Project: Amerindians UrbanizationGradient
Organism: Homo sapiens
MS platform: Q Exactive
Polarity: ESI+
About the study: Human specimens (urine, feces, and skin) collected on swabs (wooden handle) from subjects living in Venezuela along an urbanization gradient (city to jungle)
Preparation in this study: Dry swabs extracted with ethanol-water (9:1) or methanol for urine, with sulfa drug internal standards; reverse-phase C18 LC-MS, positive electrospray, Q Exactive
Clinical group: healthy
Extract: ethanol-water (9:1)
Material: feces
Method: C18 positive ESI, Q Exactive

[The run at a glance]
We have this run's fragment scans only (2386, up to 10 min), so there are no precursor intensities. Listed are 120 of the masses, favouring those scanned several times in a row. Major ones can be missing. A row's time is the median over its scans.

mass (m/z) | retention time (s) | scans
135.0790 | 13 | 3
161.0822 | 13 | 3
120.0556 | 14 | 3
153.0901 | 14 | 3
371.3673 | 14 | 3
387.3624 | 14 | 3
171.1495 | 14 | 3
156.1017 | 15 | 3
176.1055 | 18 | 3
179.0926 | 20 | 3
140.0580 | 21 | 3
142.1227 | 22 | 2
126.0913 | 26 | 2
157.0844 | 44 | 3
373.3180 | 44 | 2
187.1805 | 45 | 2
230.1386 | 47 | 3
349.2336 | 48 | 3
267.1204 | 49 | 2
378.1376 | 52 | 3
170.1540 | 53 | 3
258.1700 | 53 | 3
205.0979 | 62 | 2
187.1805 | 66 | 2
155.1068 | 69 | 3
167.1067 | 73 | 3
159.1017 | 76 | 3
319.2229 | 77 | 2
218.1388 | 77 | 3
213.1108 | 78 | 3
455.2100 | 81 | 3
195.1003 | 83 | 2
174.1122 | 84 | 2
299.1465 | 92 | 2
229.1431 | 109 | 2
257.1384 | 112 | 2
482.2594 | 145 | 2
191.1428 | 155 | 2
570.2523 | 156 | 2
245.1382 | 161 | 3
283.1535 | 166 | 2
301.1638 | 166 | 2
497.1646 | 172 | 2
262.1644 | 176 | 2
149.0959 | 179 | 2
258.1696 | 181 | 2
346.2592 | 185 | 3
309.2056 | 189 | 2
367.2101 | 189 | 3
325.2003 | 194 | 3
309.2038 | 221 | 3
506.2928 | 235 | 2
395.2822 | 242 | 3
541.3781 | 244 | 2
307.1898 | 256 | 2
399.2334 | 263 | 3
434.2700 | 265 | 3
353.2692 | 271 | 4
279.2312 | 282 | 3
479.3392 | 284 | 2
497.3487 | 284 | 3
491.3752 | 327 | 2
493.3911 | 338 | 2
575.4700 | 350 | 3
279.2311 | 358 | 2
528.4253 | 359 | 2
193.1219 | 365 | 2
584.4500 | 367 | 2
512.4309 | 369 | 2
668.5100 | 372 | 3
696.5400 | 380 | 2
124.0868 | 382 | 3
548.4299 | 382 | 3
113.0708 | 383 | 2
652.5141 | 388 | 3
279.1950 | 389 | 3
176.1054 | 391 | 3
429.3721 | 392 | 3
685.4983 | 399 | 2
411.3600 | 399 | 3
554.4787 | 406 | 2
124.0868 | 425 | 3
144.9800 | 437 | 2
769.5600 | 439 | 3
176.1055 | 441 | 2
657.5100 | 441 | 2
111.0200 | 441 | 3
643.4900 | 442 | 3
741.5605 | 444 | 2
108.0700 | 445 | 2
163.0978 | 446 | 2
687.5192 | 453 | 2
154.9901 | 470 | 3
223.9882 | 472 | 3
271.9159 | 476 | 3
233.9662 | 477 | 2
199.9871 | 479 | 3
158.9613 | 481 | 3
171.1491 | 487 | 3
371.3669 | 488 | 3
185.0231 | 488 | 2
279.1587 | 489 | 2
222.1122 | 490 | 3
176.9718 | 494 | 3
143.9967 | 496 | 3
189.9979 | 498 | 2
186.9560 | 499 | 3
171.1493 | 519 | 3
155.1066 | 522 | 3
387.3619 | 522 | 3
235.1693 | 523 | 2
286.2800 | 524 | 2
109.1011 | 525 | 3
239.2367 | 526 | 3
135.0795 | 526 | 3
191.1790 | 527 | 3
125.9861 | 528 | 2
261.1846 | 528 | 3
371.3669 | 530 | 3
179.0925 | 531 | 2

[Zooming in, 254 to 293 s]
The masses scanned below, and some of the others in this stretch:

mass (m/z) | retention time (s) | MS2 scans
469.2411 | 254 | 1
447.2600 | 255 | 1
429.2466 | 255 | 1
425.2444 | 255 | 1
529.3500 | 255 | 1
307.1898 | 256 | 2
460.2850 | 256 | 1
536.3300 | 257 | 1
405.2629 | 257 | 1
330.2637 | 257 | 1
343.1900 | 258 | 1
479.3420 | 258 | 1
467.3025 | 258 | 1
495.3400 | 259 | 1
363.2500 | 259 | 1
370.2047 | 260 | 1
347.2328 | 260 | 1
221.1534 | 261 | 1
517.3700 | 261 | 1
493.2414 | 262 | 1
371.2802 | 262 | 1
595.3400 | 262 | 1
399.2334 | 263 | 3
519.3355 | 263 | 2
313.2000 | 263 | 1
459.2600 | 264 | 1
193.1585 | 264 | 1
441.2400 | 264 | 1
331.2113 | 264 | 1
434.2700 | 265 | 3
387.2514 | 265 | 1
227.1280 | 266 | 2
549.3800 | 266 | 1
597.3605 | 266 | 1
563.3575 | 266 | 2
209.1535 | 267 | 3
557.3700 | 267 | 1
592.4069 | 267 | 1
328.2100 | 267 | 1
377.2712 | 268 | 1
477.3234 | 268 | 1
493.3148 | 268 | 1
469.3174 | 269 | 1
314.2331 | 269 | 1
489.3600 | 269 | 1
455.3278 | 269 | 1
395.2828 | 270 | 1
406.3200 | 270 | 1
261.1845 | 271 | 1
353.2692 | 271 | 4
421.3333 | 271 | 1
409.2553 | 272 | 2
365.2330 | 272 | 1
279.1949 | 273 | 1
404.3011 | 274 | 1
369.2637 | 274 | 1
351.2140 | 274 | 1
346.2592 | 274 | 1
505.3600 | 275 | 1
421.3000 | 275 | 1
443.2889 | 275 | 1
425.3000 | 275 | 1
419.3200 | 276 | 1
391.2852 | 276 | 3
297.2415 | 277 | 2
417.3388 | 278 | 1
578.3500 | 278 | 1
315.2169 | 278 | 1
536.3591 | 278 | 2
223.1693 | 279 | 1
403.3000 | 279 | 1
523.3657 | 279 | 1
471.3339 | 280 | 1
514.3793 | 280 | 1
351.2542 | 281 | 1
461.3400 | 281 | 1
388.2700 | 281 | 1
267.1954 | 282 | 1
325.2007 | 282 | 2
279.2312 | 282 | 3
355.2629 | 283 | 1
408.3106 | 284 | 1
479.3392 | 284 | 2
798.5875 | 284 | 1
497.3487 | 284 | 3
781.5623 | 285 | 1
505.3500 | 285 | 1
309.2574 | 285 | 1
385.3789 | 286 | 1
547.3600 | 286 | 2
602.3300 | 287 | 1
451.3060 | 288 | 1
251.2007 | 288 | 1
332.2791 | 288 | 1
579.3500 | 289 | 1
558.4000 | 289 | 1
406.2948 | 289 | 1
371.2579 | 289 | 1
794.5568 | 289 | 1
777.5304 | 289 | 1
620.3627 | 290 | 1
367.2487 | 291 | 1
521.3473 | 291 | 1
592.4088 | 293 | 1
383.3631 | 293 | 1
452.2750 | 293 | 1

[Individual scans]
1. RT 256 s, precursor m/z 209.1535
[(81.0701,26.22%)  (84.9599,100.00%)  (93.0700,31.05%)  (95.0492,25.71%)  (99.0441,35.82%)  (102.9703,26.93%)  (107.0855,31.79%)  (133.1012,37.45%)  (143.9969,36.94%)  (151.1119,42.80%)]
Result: C13H21O2+; most likely C13H20O2 as [M+H]+. No structure assigned.
Peaks:
  81.0701 C6H9+ loss of C7H12O2
  93.0700 C7H9+ loss of C6H12O2
  95.0492 C6H7O+ loss of C7H14O
  99.0441 C5H7O2+ loss of C8H14
  107.0855 C8H11+ loss of C5H10O2
  151.1119 C10H15O+ loss of C3H6O
Ranked candidates for C13H20O2 [M+H]+:
  CC(=O)C=CC12OC1(C)CCCC2(C)C (0.10)
  CC(=O)C=CC1C(C)=CC(O)CC1(C)C (0.06)
  not listed (0.84)

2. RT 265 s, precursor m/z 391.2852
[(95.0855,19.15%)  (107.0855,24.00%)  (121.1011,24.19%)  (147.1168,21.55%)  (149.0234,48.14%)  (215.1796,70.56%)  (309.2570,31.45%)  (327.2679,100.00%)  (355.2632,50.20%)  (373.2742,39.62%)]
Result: Formula C24H38O4, ion [M+H]+. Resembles 12-Ketolithocholic acid (C(C)(CCC(=O)O)C1CCC2C3CCC4CC(O)CCC4(C)C3CC(=O)C12C) but not peak for peak; possibly an isomer.
Peaks:
  95.0855 C7H11+
  107.0855 C8H11+
  215.1796 C16H23+ loss of C8H16O4
  309.2570 C23H33+
  327.2679 C23H35O+ loss of CH2O2 + H2O
  355.2632 C24H35O2+ loss of 2 H2O
  373.2742 C24H37O3+ loss of H2O

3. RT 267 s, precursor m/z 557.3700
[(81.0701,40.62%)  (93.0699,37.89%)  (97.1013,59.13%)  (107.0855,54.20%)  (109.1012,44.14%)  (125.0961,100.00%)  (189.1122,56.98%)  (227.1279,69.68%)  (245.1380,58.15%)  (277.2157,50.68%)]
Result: By mass alone: 109.1012 C8H13+, 107.0855 C8H11+, 97.1013 C7H13+, 93.0699 C7H9+, 81.0701 C6H9+. Formula: undetermined. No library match.

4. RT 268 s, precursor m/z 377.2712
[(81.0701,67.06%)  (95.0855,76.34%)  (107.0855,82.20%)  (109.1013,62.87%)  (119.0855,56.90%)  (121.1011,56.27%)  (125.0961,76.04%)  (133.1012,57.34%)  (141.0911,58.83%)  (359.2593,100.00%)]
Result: Formula only (level 4): ion C20H41O4S+; adduct uncertain.
Peaks:
  81.0701 C6H9+
  95.0855 C7H11+
  107.0855 C8H11+
  109.1013 C8H13+
  119.0855 C9H11+
  141.0911 C8H13O2+
  359.2593 C20H39O3S+ loss of H2O

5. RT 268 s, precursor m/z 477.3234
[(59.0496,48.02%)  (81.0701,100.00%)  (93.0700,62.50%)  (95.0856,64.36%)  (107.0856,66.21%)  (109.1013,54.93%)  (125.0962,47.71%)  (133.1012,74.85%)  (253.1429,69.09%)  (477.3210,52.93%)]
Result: Composition C28H45O6+; not identified further.
Peaks:
  59.0496 C3H7O+
  81.0701 C6H9+
  93.0700 C7H9+
  95.0856 C7H11+
  107.0856 C8H11+
  109.1013 C8H13+
  253.1429 C14H21O4+
  477.3210 C28H45O6+ (precursor)

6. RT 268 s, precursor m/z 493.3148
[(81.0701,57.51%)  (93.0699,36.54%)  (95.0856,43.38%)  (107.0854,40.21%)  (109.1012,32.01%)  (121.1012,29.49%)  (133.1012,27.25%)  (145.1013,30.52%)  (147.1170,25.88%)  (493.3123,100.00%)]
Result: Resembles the [M+H]+ spectrum of Ergosta-7,24(28)-dien-6-one, 2,3,14,20,22-pentahydroxy-, (2beta,3beta,5beta,22R)- (C=C(CC(O)C(C)(O)C1CCC2(O)C3=CC(=O)C4CC(O)C(O)CC4(C)C3CCC12C)C(C)C, m/z 477.3211); the precursor differs by +O. That gives C28H44O7 ([M+H]+). The formula is firmer than the structure.
Peaks:
  81.0701 C6H9+
  93.0699 C7H9+
  95.0856 C7H11+
  107.0854 C8H11+
  109.1012 C8H13+
  493.3123 C28H45O7+ (precursor)

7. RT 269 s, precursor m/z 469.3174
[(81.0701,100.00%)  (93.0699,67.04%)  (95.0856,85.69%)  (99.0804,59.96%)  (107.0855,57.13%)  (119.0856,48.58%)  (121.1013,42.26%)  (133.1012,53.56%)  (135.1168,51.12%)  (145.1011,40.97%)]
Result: Best ion formula, uncertain: C26H45O7+. Another ion of the same compound would help confirm this.
Peaks:
  81.0701 C6H9+
  93.0699 C7H9+
  95.0856 C7H11+
  99.0804 C6H11O+
  107.0855 C8H11+
  119.0856 C9H11+

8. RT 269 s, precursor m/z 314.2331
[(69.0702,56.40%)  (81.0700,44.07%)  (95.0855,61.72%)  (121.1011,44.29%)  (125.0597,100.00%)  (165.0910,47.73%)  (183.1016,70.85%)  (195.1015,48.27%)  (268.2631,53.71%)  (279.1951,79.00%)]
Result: Best ion formula, uncertain: C17H32NO4+.
Peaks:
  69.0702 C5H9+
  81.0700 C6H9+
  95.0855 C7H11+
  125.0597 C7H9O2+ loss of C10H23NO2
  165.0910 C10H13O2+
  183.1016 C10H15O3+ loss of C7H17NO
  279.1951 C17H27O3+ loss of H2O + NH3

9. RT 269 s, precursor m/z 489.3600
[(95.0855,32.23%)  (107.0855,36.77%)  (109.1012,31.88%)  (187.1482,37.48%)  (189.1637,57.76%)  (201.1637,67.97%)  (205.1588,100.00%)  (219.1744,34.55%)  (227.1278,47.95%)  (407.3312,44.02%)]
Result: [M+H]+ of C30H48O5: euscaphic acid, CC1CCC2(C(=O)O)CCC3(C)C(=CCC4C5(C)CC(O)C(O)C(C)(C)C5CCC43C)C2C1(C)O, or an isomer much like it.
Peaks:
  95.0855 C7H11+
  107.0855 C8H11+
  109.1012 C8H13+
  187.1482 C14H19+
  189.1637 C14H21+
  201.1637 C15H21+
  205.1588 C14H21O+
  219.1744 C15H23O+
  227.1278 C12H19O4+
  407.3312 C29H43O+
Ranked candidates for C30H48O5 [M+H]+:
  euscaphic acid, CC1CCC2(C(=O)O)CCC3(C)C(=CCC4C5(C)CC(O)C(O)C(C)(C)C5CCC43C)C2C1(C)O (0.48)
  arjunic acid, CC1(C)CCC2(C(=O)O)CCC3(C)C(=CCC4C5(C)CC(O)C(O)C(C)(C)C5CCC43C)C2C1O (0.07)
  CC(C(=O)O)C1(O)CCC2C3=CCC4C5(C)CC(O)C(O)C(C)(C)C5CCC4(C)C3(C)CCC21C (0.04)
  CC1(C)CCC2(C(=O)O)CCC3(C)C(=CCC4C5(C)CC(O)C(O)C(C)(C)C5CCC43C)C2(O)C1 (0.04)
  not listed (0.37)

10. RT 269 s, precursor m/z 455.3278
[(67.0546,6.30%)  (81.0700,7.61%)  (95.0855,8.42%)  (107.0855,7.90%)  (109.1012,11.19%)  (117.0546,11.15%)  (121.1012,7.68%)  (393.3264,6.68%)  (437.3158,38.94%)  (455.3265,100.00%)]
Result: Mass differences fit H2O to 437.3158. Formula candidates: C28H43N2O3+, score 0.62. If right, neutral C28H42N2O3, [M+H]+. If C28H43N2O3+: fragment formulas: 437.3158 C28H41N2O2+, 393.3264 C27H41N2+, 117.0546 C5H9O3+, 109.1012 C8H13+, 107.0855 C8H11+, 95.0855 C7H11+, 81.0700 C6H9+, 67.0546 C5H7+. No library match.

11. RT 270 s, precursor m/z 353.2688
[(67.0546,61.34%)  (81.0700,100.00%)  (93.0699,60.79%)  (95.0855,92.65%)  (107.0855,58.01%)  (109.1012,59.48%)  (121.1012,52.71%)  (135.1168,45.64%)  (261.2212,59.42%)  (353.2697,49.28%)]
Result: Composition C21H37O4+; not identified further.
Peaks:
  67.0546 C5H7+
  81.0700 C6H9+
  93.0699 C7H9+
  95.0855 C7H11+
  107.0855 C8H11+
  109.1012 C8H13+
  261.2212 C18H29O+ loss of C3H8O3
  353.2697 C21H37O4+ (precursor)

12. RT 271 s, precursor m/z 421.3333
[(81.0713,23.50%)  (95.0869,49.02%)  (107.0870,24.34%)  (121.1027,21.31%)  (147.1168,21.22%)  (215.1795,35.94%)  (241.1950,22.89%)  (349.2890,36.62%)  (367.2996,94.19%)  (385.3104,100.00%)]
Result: Composition C26H45O4+; not identified further.
Peaks:
  215.1795 C16H23+
  349.2890 C26H37+
  367.2996 C26H39O+ loss of 3 H2O
  385.3104 C26H41O2+ loss of 2 H2O

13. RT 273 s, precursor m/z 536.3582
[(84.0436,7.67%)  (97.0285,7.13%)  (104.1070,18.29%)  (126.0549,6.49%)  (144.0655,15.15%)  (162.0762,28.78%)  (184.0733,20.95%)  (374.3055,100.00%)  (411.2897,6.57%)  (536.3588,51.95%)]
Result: Best formula C30H49NO7 as [M+H]+; not identified further.
Peaks:
  84.0436 C4H6NO+
  97.0285 C5H5O2+
  104.1070 C5H14NO+
  126.0549 C6H8NO2+
  144.0655 C6H10NO3+
  162.0762 C6H12NO4+
  374.3055 C24H40NO2+ loss of C6H10O5
  411.2897 C27H39O3+
  536.3588 C30H50NO7+ (precursor)

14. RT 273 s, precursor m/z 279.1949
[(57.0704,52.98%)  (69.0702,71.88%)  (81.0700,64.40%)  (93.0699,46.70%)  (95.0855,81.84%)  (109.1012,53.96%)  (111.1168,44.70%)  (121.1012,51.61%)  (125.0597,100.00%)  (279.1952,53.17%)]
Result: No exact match. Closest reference: b-Caryophyllene oxide, C=C1CCC2OC2(C)CCC2C1CC2(C)C ([M+H]+ 221.1900), shifted by +58.0055 (+C2H2O2). Formula C17H26O3, [M+H]+. Treat the relationship as a lead only.
Peaks:
  57.0704 C4H9+
  69.0702 C5H9+
  81.0700 C6H9+ loss of C11H18O3
  93.0699 C7H9+ loss of C10H18O3
  95.0855 C7H11+ loss of C10H16O3
  109.1012 C8H13+ loss of C9H14O3
  111.1168 C8H15+ loss of C9H12O3
  125.0597 C7H9O2+ loss of C10H18O
  279.1952 C17H27O3+ (precursor)

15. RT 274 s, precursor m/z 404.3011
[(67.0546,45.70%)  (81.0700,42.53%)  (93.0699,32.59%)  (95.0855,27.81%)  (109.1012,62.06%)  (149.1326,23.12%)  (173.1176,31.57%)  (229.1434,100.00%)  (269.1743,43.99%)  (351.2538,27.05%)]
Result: C21H42NO6+; most likely C21H38O6 as [M+NH4]+. No structure assigned.
Peaks:
  67.0546 C5H7+
  81.0700 C6H9+
  93.0699 C7H9+
  95.0855 C7H11+
  109.1012 C8H13+
  149.1326 C11H17+
  173.1176 C9H17O3+
  229.1434 C12H21O4+ loss of C9H21NO2
  351.2538 C21H35O4+ loss of 2 H2O + NH3

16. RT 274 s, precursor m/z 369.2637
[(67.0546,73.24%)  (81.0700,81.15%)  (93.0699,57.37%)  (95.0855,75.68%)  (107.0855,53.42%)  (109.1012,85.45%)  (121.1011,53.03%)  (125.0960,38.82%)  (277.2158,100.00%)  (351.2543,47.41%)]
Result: Best ion formula, uncertain: C21H37O5+.
Peaks:
  67.0546 C5H7+
  81.0700 C6H9+
  93.0699 C7H9+
  95.0855 C7H11+
  107.0855 C8H11+
  109.1012 C8H13+
  277.2158 C18H29O2+ loss of C3H8O3
  351.2543 C21H35O4+ loss of H2O

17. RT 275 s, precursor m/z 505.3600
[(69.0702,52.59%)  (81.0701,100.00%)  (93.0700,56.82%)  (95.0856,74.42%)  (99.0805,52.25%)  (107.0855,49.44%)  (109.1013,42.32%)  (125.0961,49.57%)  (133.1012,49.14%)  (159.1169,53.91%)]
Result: By mass alone: 159.1169 C12H15+, 109.1013 C8H13+, 107.0855 C8H11+, 95.0856 C7H11+, 93.0700 C7H9+, 81.0701 C6H9+, 69.0702 C5H9+. Formula candidates: C29H49N2O5+, score 0.29. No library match.

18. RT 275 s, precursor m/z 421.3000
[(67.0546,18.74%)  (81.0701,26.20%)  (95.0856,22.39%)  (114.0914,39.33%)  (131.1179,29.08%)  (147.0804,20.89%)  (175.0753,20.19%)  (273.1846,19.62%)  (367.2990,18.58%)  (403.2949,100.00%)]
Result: By mass alone: 95.0856 C7H11+, 81.0701 C6H9+, 67.0546 C5H7+. Formula: undetermined. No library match.

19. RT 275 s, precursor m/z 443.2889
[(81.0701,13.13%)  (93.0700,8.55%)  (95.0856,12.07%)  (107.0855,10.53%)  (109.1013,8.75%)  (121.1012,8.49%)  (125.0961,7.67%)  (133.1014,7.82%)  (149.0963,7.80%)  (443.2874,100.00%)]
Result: By mass alone: 109.1013 C8H13+, 107.0855 C8H11+, 95.0856 C7H11+, 93.0700 C7H9+, 81.0701 C6H9+. Formula candidates: C26H39N2O4+, score 0.20. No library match.

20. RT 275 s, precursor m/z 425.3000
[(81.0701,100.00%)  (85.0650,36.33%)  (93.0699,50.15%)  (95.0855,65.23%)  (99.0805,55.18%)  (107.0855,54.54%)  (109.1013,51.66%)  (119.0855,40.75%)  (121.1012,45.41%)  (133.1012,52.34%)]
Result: By mass alone: 119.0855 C9H11+, 109.1013 C8H13+, 107.0855 C8H11+, 95.0855 C7H11+, 93.0699 C7H9+, 81.0701 C6H9+. Formula candidates: C23H41N2O5+, score 0.50. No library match.

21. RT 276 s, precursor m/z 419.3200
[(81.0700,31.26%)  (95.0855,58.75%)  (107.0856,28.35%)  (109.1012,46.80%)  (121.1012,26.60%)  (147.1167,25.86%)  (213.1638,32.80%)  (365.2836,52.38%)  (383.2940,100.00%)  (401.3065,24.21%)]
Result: By mass alone: 109.1012 C8H13+, 107.0856 C8H11+, 95.0855 C7H11+, 81.0700 C6H9+. Formula: undetermined. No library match.

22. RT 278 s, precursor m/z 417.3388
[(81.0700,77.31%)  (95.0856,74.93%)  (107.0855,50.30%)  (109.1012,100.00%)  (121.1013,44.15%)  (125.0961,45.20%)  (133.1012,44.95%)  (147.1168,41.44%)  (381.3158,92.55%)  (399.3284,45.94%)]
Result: C27H45O3+; most likely C27H48O5 as [M+H-2H2O]+. No structure assigned.
Peaks:
  81.0700 C6H9+
  95.0856 C7H11+
  107.0855 C8H11+
  109.1012 C8H13+
  381.3158 C27H41O+ loss of 2 H2O
  399.3284 C27H43O2+ loss of H2O
Ranked candidates for C27H48O5 [M+H-2H2O]+:
  CC(CO)CC(O)CC(C)C1CCC2C3C(O)CC4CC(O)CCC4(C)C3CC(O)C12C (0.06)
  Latimerol, CC(CCCC(CO)CO)C1CCC2C3C(O)CC4CC(O)CCC4(C)C3CC(O)C12C (0.05)
  5beta-Bufol, CC(CCCC(C)(O)CO)C1CCC2C3C(O)CC4CC(O)CCC4(C)C3CC(O)C12C (0.04)
  not listed (0.85)

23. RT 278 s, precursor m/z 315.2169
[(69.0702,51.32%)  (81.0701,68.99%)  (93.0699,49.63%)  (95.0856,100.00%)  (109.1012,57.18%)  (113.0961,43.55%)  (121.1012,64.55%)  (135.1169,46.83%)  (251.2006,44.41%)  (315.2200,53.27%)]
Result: Level 3: C17H30O5 | [M+H]+ | O=C(O)CCCCCCCCCCC(=O)CCCCC(=O)O or isomer In shorthand, FA 17:2;O3. Branching and double-bond position are not determined by this spectrum.
Peaks:
  69.0702 C5H9+
  81.0701 C6H9+
  93.0699 C7H9+
  95.0856 C7H11+
  109.1012 C8H13+
  251.2006 C16H27O2+ loss of CH2O2 + H2O
  315.2200 C17H31O5+ (precursor)

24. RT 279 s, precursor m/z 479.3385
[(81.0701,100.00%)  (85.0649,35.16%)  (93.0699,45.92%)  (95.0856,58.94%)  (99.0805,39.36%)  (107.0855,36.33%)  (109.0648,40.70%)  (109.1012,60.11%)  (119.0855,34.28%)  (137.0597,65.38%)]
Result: Composition C28H47O6+; not identified further.
Peaks:
  81.0701 C6H9+
  85.0649 C5H9O+
  93.0699 C7H9+
  95.0856 C7H11+
  99.0805 C6H11O+
  107.0855 C8H11+
  109.0648 C7H9O+
  109.1012 C8H13+
  119.0855 C9H11+
  137.0597 C8H9O2+

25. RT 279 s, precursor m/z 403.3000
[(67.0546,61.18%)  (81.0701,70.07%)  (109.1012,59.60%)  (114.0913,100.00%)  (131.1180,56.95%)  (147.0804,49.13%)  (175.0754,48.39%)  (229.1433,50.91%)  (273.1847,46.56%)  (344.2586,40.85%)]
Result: By mass alone: 109.1012 C8H13+, 81.0701 C6H9+, 67.0546 C5H7+. Formula: undetermined. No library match.

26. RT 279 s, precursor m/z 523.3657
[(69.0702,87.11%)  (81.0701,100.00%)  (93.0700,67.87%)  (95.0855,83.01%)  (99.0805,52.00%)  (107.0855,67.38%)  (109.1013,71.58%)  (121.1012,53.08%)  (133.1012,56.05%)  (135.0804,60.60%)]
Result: By mass alone: 109.1013 C8H13+, 107.0855 C8H11+, 95.0855 C7H11+, 93.0700 C7H9+, 81.0701 C6H9+, 69.0702 C5H9+. Formula candidates: C30H51O7+, score 0.17. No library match.

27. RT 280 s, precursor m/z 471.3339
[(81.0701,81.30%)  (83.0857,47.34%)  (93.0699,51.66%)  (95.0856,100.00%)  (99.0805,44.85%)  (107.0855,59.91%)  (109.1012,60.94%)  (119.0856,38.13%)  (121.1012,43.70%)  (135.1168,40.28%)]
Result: C26H47O7+ fits the precursor's mass; [M+H]+ of C26H46O7. Structure not assigned.
Peaks:
  81.0701 C6H9+
  83.0857 C6H11+
  93.0699 C7H9+
  95.0856 C7H11+
  99.0805 C6H11O+
  107.0855 C8H11+
  109.1012 C8H13+
  119.0856 C9H11+

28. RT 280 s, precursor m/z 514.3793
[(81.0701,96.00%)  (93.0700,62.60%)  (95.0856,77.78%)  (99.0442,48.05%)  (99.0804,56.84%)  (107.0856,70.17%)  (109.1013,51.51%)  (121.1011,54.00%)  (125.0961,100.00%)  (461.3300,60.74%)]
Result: By mass alone: 109.1013 C8H13+, 107.0856 C8H11+, 95.0856 C7H11+, 93.0700 C7H9+, 81.0701 C6H9+. Formula: undetermined. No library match.

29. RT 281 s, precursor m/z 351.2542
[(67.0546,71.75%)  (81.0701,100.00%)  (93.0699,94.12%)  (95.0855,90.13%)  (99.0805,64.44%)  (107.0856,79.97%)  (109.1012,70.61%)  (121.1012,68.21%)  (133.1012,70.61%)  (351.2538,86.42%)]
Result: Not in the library, but it fragments like FA 18:3;O offset by +56.0262 = +C3H4O. Likely C21H34O4, observed as [M+H]+. Treat the relationship as a lead only.
Peaks:
  67.0546 C5H7+
  81.0701 C6H9+
  93.0699 C7H9+
  95.0855 C7H11+
  99.0805 C6H11O+
  107.0856 C8H11+
  109.1012 C8H13+
  351.2538 C21H35O4+ (precursor)

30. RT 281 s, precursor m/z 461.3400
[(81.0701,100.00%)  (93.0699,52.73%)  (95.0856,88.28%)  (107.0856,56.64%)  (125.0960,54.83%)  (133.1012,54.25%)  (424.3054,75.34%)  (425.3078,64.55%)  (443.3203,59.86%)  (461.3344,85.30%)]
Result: By mass alone: 107.0856 C8H11+, 95.0856 C7H11+, 93.0699 C7H9+, 81.0701 C6H9+. Formula: undetermined. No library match.

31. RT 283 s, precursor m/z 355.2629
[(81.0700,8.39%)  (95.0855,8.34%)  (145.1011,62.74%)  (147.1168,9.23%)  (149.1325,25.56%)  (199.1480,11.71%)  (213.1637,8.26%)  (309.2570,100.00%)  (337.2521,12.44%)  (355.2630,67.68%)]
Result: Composition C24H35O2+; not identified further. Possibly formed in the source.
Peaks:
  81.0700 C6H9+
  95.0855 C7H11+
  149.1325 C11H17+
  199.1480 C15H19+ loss of C9H16O2
  213.1637 C16H21+ loss of C8H14O2
  309.2570 C23H33+ loss of CH2O2
  337.2521 C24H33O+ loss of H2O
  355.2630 C24H35O2+ (precursor)

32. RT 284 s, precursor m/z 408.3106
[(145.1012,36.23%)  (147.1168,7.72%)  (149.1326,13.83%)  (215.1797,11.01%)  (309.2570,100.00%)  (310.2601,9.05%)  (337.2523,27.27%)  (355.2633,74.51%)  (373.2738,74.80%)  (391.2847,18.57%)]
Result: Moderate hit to 12-Ketolithocholic acid, CC(CCC(=O)O)C1CCC2C3CCC4CC(O)CCC4(C)C3CC(=O)C12C; C24H38O4 as [M+NH4]+. The formula is firmer than the structure.
Peaks:
  149.1326 C11H17+
  215.1797 C16H23+ loss of C8H19NO4
  309.2570 C23H33+
  337.2523 C24H33O+
  355.2633 C24H35O2+ loss of 2 H2O + NH3
  373.2738 C24H37O3+ loss of H2O + NH3
  391.2847 C24H39O4+ loss of NH3

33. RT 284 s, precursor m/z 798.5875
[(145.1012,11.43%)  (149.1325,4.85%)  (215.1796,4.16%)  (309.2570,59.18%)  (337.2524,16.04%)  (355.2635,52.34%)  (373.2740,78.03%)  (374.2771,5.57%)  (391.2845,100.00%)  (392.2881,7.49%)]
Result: Comes out with scan 32, and the two masses fit one molecule, C24H38O4, as [M+NH4]+ there and [2M+NH4]+ here. Likely 12-Ketolithocholic acid, CC(CCC(=O)O)C1CCC2C3CCC4CC(O)CCC4(C)C3CC(=O)C12C or a close isomer (C24H38O4, [2M+NH4]+). Class: Steroids and steroid derivatives. Another ion of the same compound would help confirm this.
Peaks:
  149.1325 C11H17+
  215.1796 C16H23+
  309.2570 C23H33+
  337.2524 C24H33O+
  355.2635 C24H35O2+
  373.2740 C24H37O3+
  391.2845 C24H39O4+

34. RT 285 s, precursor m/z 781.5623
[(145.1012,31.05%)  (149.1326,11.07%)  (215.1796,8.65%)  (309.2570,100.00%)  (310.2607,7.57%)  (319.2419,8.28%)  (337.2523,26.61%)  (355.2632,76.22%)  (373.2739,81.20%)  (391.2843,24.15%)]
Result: Comes out with scan 33, and the two masses fit one molecule, C24H38O4, as [2M+NH4]+ there and [2M+H]+ here. So this ion is probably C48H77O8+.
Peaks:
  149.1326 C11H17+
  215.1796 C16H23+
  309.2570 C23H33+
  319.2419 C24H31+
  337.2523 C24H33O+
  355.2632 C24H35O2+
  373.2739 C24H37O3+
  391.2843 C24H39O4+

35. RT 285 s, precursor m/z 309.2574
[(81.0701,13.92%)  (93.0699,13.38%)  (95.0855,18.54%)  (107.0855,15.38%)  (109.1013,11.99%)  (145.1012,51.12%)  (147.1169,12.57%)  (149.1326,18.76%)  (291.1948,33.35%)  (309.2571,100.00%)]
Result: Best ion formula, uncertain: C23H33+. Possibly formed in the source.
Peaks:
  81.0701 C6H9+
  93.0699 C7H9+
  95.0855 C7H11+
  107.0855 C8H11+
  109.1013 C8H13+
  149.1326 C11H17+ loss of C12H16
  309.2571 C23H33+ (precursor)

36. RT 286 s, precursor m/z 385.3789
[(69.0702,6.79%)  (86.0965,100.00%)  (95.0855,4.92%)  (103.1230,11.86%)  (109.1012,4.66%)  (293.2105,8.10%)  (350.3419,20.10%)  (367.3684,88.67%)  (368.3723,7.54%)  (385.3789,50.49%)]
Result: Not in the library, but it fragments like 3-hydroxytetradecanoyl cadaverine (CCCCCCCCCCCC(O)CC(=O)NCCCCCN) offset by +56.0626 = +C4H8. Likely C23H48N2O2, observed as [M+H]+. The formula is firmer than the structure.
Peaks:
  69.0702 C5H9+
  86.0965 C5H12N+
  103.1230 C5H15N2+
  109.1012 C8H13+
  350.3419 C23H44NO+ loss of H2O + NH3
  367.3684 C23H47N2O+ loss of H2O
  385.3789 C23H49N2O2+ (precursor)

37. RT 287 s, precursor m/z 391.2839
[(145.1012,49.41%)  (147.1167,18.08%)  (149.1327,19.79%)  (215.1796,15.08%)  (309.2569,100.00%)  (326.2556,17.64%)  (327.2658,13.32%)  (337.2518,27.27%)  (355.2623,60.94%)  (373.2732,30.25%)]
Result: 12-Ketolithocholic acid, C24H38O4, [M+H]+, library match (level 2). SMILES CC(CCC(=O)O)C1CCC2C3CCC4CC(O)CCC4(C)C3CC(=O)C12C.
Peaks:
  149.1327 C11H17+
  215.1796 C16H23+ loss of C8H16O4
  309.2569 C23H33+
  337.2518 C24H33O+ loss of 3 H2O
  355.2623 C24H35O2+ loss of 2 H2O
  373.2732 C24H37O3+ loss of H2O

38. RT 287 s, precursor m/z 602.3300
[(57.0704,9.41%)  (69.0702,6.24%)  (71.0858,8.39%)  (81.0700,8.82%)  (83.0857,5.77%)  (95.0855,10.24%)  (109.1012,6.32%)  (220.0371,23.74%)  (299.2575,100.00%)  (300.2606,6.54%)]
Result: By mass alone: 109.1012 C8H13+, 95.0855 C7H11+, 83.0857 C6H11+, 81.0700 C6H9+, 71.0858 C5H11+, 69.0702 C5H9+, 57.0704 C4H9+. Formula: undetermined. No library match.

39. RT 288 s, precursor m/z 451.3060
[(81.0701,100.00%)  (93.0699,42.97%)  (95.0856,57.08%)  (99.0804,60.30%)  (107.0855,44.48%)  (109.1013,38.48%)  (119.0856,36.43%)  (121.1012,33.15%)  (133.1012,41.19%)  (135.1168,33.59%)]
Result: C26H43O6+; most likely C26H42O6 as [M+H]+. No structure assigned.
Peaks:
  81.0701 C6H9+
  93.0699 C7H9+
  95.0856 C7H11+
  99.0804 C6H11O+
  107.0855 C8H11+
  109.1013 C8H13+
  119.0856 C9H11+

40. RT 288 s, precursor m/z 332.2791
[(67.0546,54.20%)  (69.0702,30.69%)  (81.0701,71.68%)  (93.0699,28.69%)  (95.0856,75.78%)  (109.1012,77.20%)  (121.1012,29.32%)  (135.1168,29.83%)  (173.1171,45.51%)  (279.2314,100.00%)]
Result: C18H38NO4+; most likely C18H34O4 as [M+NH4]+. No structure assigned.
Peaks:
  67.0546 C5H7+
  69.0702 C5H9+
  81.0701 C6H9+
  93.0699 C7H9+
  95.0856 C7H11+
  109.1012 C8H13+
  173.1171 C9H17O3+ loss of C9H21NO
  279.2314 C18H31O2+ loss of 2 H2O + NH3

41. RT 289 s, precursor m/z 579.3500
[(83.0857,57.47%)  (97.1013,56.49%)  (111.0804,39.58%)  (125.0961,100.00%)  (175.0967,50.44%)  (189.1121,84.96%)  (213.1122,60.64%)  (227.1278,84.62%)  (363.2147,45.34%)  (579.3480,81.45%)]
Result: By mass alone: 97.1013 C7H13+, 83.0857 C6H11+. Formula candidates: C32H51O9+, score 0.16. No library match.

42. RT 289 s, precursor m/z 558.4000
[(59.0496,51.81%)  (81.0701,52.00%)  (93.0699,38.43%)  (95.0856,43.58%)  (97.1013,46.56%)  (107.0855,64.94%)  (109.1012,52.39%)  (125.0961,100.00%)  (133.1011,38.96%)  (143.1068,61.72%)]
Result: Composition C30H56NO8+; not identified further. Another ion of the same compound would help confirm this.
Peaks:
  59.0496 C3H7O+
  81.0701 C6H9+
  93.0699 C7H9+
  95.0856 C7H11+
  97.1013 C7H13+
  107.0855 C8H11+
  109.1012 C8H13+
  143.1068 C8H15O2+

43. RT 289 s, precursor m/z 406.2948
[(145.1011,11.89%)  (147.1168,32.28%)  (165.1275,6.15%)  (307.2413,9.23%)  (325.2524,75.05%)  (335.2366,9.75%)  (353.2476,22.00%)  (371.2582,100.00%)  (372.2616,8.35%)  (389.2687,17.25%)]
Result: Composition C24H40NO4+; not identified further.
Peaks:
  165.1275 C11H17O+
  307.2413 C23H31+
  325.2524 C23H33O+
  335.2366 C24H31O+
  353.2476 C24H33O2+ loss of 2 H2O + NH3
  371.2582 C24H35O3+ loss of H2O + NH3
  389.2687 C24H37O4+ loss of NH3

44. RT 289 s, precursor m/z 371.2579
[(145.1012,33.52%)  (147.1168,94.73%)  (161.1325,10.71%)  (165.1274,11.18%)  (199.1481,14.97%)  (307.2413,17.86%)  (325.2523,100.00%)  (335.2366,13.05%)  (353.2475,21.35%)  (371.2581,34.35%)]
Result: Composition C24H35O3+; not identified further.
Peaks:
  161.1325 C12H17+
  165.1274 C11H17O+
  199.1481 C15H19+ loss of C9H16O3
  307.2413 C23H31+ loss of CH2O2 + H2O
  325.2523 C23H33O+ loss of CH2O2
  335.2366 C24H31O+ loss of 2 H2O
  353.2475 C24H33O2+ loss of H2O
  371.2581 C24H35O3+ (precursor)

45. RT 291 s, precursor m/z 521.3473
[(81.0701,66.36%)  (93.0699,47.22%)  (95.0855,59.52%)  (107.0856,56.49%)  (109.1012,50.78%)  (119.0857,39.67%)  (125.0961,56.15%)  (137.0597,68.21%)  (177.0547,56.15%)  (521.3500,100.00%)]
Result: Best ion formula, uncertain: C30H49O7+. A better scan would help confirm this.
Peaks:
  81.0701 C6H9+
  93.0699 C7H9+
  95.0855 C7H11+
  107.0856 C8H11+
  109.1012 C8H13+
  119.0857 C9H11+
  137.0597 C8H9O2+
  177.0547 C10H9O3+
  521.3500 C30H49O7+ (precursor)

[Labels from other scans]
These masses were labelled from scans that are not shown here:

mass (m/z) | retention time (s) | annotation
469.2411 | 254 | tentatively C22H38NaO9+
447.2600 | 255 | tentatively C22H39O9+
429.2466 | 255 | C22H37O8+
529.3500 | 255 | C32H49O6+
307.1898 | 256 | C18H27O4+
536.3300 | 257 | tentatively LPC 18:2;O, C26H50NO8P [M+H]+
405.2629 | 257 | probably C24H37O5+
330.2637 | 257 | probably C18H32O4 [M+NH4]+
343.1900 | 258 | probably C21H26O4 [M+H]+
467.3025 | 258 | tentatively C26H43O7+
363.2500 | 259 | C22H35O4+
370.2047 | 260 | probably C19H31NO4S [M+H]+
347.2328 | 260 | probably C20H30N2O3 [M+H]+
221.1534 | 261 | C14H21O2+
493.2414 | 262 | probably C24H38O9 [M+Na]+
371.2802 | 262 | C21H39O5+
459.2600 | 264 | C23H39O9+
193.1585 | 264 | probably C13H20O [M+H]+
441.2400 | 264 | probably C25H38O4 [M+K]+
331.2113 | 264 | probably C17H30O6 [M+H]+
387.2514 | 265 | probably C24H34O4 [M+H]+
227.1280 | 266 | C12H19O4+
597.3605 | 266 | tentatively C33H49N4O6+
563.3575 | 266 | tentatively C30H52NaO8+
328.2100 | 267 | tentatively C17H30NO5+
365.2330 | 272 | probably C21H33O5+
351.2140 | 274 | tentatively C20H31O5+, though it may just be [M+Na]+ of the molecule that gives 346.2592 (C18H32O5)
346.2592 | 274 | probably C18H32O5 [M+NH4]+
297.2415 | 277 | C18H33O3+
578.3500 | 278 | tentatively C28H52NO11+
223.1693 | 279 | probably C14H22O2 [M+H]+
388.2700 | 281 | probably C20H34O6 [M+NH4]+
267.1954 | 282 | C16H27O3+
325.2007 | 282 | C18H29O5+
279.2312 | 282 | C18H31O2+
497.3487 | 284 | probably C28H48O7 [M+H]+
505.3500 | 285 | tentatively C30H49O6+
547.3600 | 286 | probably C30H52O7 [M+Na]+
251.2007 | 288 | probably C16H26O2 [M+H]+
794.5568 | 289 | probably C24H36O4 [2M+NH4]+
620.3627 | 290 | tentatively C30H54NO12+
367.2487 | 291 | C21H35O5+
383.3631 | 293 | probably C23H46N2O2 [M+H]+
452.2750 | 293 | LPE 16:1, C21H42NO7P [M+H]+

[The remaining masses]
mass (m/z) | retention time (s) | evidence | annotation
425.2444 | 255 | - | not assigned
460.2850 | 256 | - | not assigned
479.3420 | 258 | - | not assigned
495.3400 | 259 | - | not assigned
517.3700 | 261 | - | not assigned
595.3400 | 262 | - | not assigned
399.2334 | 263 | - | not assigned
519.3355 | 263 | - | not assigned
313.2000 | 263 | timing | probably [M+H-H2O]+ of the molecule that gives 331.2113 (C17H30O6)
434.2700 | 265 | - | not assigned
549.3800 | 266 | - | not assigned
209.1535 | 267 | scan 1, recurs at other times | probably C13H20O2 [M+H]+ (perhaps background, or a peak's tail)
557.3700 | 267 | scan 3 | not assigned
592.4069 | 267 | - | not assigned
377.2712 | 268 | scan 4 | C20H41O4S+
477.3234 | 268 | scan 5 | C28H45O6+
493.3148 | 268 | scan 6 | probably C28H44O7 [M+H]+
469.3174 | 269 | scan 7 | tentatively C26H45O7+
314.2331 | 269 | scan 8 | tentatively C17H32NO4+
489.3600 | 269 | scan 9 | euscaphic acid or an isomer, C30H48O5 [M+H]+
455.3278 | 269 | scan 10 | not assigned
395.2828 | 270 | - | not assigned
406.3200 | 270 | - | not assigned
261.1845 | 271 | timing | probably [M+H-H2O]+ of the molecule that gives 279.1949 (C17H26O3)
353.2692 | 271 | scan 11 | C21H37O4+
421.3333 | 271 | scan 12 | C26H45O4+
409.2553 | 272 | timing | probably [M+Na]+ of the molecule that gives 404.3011 (C21H38O6)
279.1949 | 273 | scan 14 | probably C17H26O3 [M+H]+
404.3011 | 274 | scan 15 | probably C21H38O6 [M+NH4]+
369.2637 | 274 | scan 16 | tentatively C21H37O5+
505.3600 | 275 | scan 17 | not assigned
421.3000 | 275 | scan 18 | not assigned
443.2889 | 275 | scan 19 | not assigned
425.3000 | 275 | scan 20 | not assigned
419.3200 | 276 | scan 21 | not assigned
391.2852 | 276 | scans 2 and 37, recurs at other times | putatively 12-Ketolithocholic acid, C24H38O4 [M+H]+ (perhaps background, or a peak's tail)
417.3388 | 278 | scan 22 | probably C27H48O5 [M+H-2H2O]+
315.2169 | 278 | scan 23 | tentatively O=C(O)CCCCCCCCCCC(=O)CCCCC(=O)O or an isomer, C17H30O5 [M+H]+
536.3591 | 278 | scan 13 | probably C30H49NO7 [M+H]+
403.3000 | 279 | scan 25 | not assigned
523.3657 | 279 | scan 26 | not assigned
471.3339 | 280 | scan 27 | probably C26H46O7 [M+H]+
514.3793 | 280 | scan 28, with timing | probably [M+NH4]+ of the molecule that gives 497.3487 (C28H48O7)
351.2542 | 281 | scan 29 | probably C21H34O4 [M+H]+
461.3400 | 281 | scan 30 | not assigned
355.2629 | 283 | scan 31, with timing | probably [M+H-2H2O]+ of the molecule that gives 798.5875 (likely 12-Ketolithocholic acid or an isomer)
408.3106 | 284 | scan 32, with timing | probably [M+NH4]+ of the molecule that gives 798.5875 (likely 12-Ketolithocholic acid or an isomer)
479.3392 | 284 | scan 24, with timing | probably [M+H-H2O]+ of the molecule that gives 497.3487 (C28H48O7)
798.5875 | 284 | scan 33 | likely 12-Ketolithocholic acid or an isomer, C24H38O4 [2M+NH4]+
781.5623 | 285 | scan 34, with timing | probably [2M+H]+ of the molecule that gives 798.5875 (likely 12-Ketolithocholic acid or an isomer)
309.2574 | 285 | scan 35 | tentatively C23H33+
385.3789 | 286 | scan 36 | probably C23H48N2O2 [M+H]+
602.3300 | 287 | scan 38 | not assigned
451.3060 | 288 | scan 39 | probably C26H42O6 [M+H]+
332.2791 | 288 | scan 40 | probably C18H34O4 [M+NH4]+
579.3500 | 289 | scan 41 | not assigned
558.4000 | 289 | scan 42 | probably C30H56NO8+
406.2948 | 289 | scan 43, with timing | probably [M+NH4]+ of the molecule that gives 794.5568 (C24H36O4)
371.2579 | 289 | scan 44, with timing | probably [M+H-H2O]+ of the molecule that gives 794.5568 (C24H36O4)
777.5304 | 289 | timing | probably [2M+H]+ of the molecule that gives 794.5568 (C24H36O4)
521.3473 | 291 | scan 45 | tentatively C30H49O7+
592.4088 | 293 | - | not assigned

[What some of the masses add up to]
- At 264 s, 2 masses probably come from one molecule, C17H30O6: 331.2113 [M+H]+ and 313.2000 [M+H-H2O]+.
- At 273 s, 2 masses probably come from one molecule, C17H26O3: 279.1949 [M+H]+ and 261.1845 [M+H-H2O]+.
- At 274 s, 2 masses probably come from one molecule, C21H38O6: 404.3011 [M+NH4]+ and 409.2553 [M+Na]+.
- At 284 s, 4 masses probably come from one molecule, likely 12-Ketolithocholic acid or an isomer (C24H38O4): 798.5875 [2M+NH4]+, 408.3106 [M+NH4]+, 355.2629 [M+H-2H2O]+ and 781.5623 [2M+H]+.
- At 284 s, 3 masses probably come from one molecule, C28H48O7: 497.3487 [M+H]+, 514.3793 [M+NH4]+ and 479.3392 [M+H-H2O]+.
- At 289 s, 4 masses probably come from one molecule, C24H36O4: 794.5568 [2M+NH4]+, 406.2948 [M+NH4]+, 371.2579 [M+H-H2O]+ and 777.5304 [2M+H]+.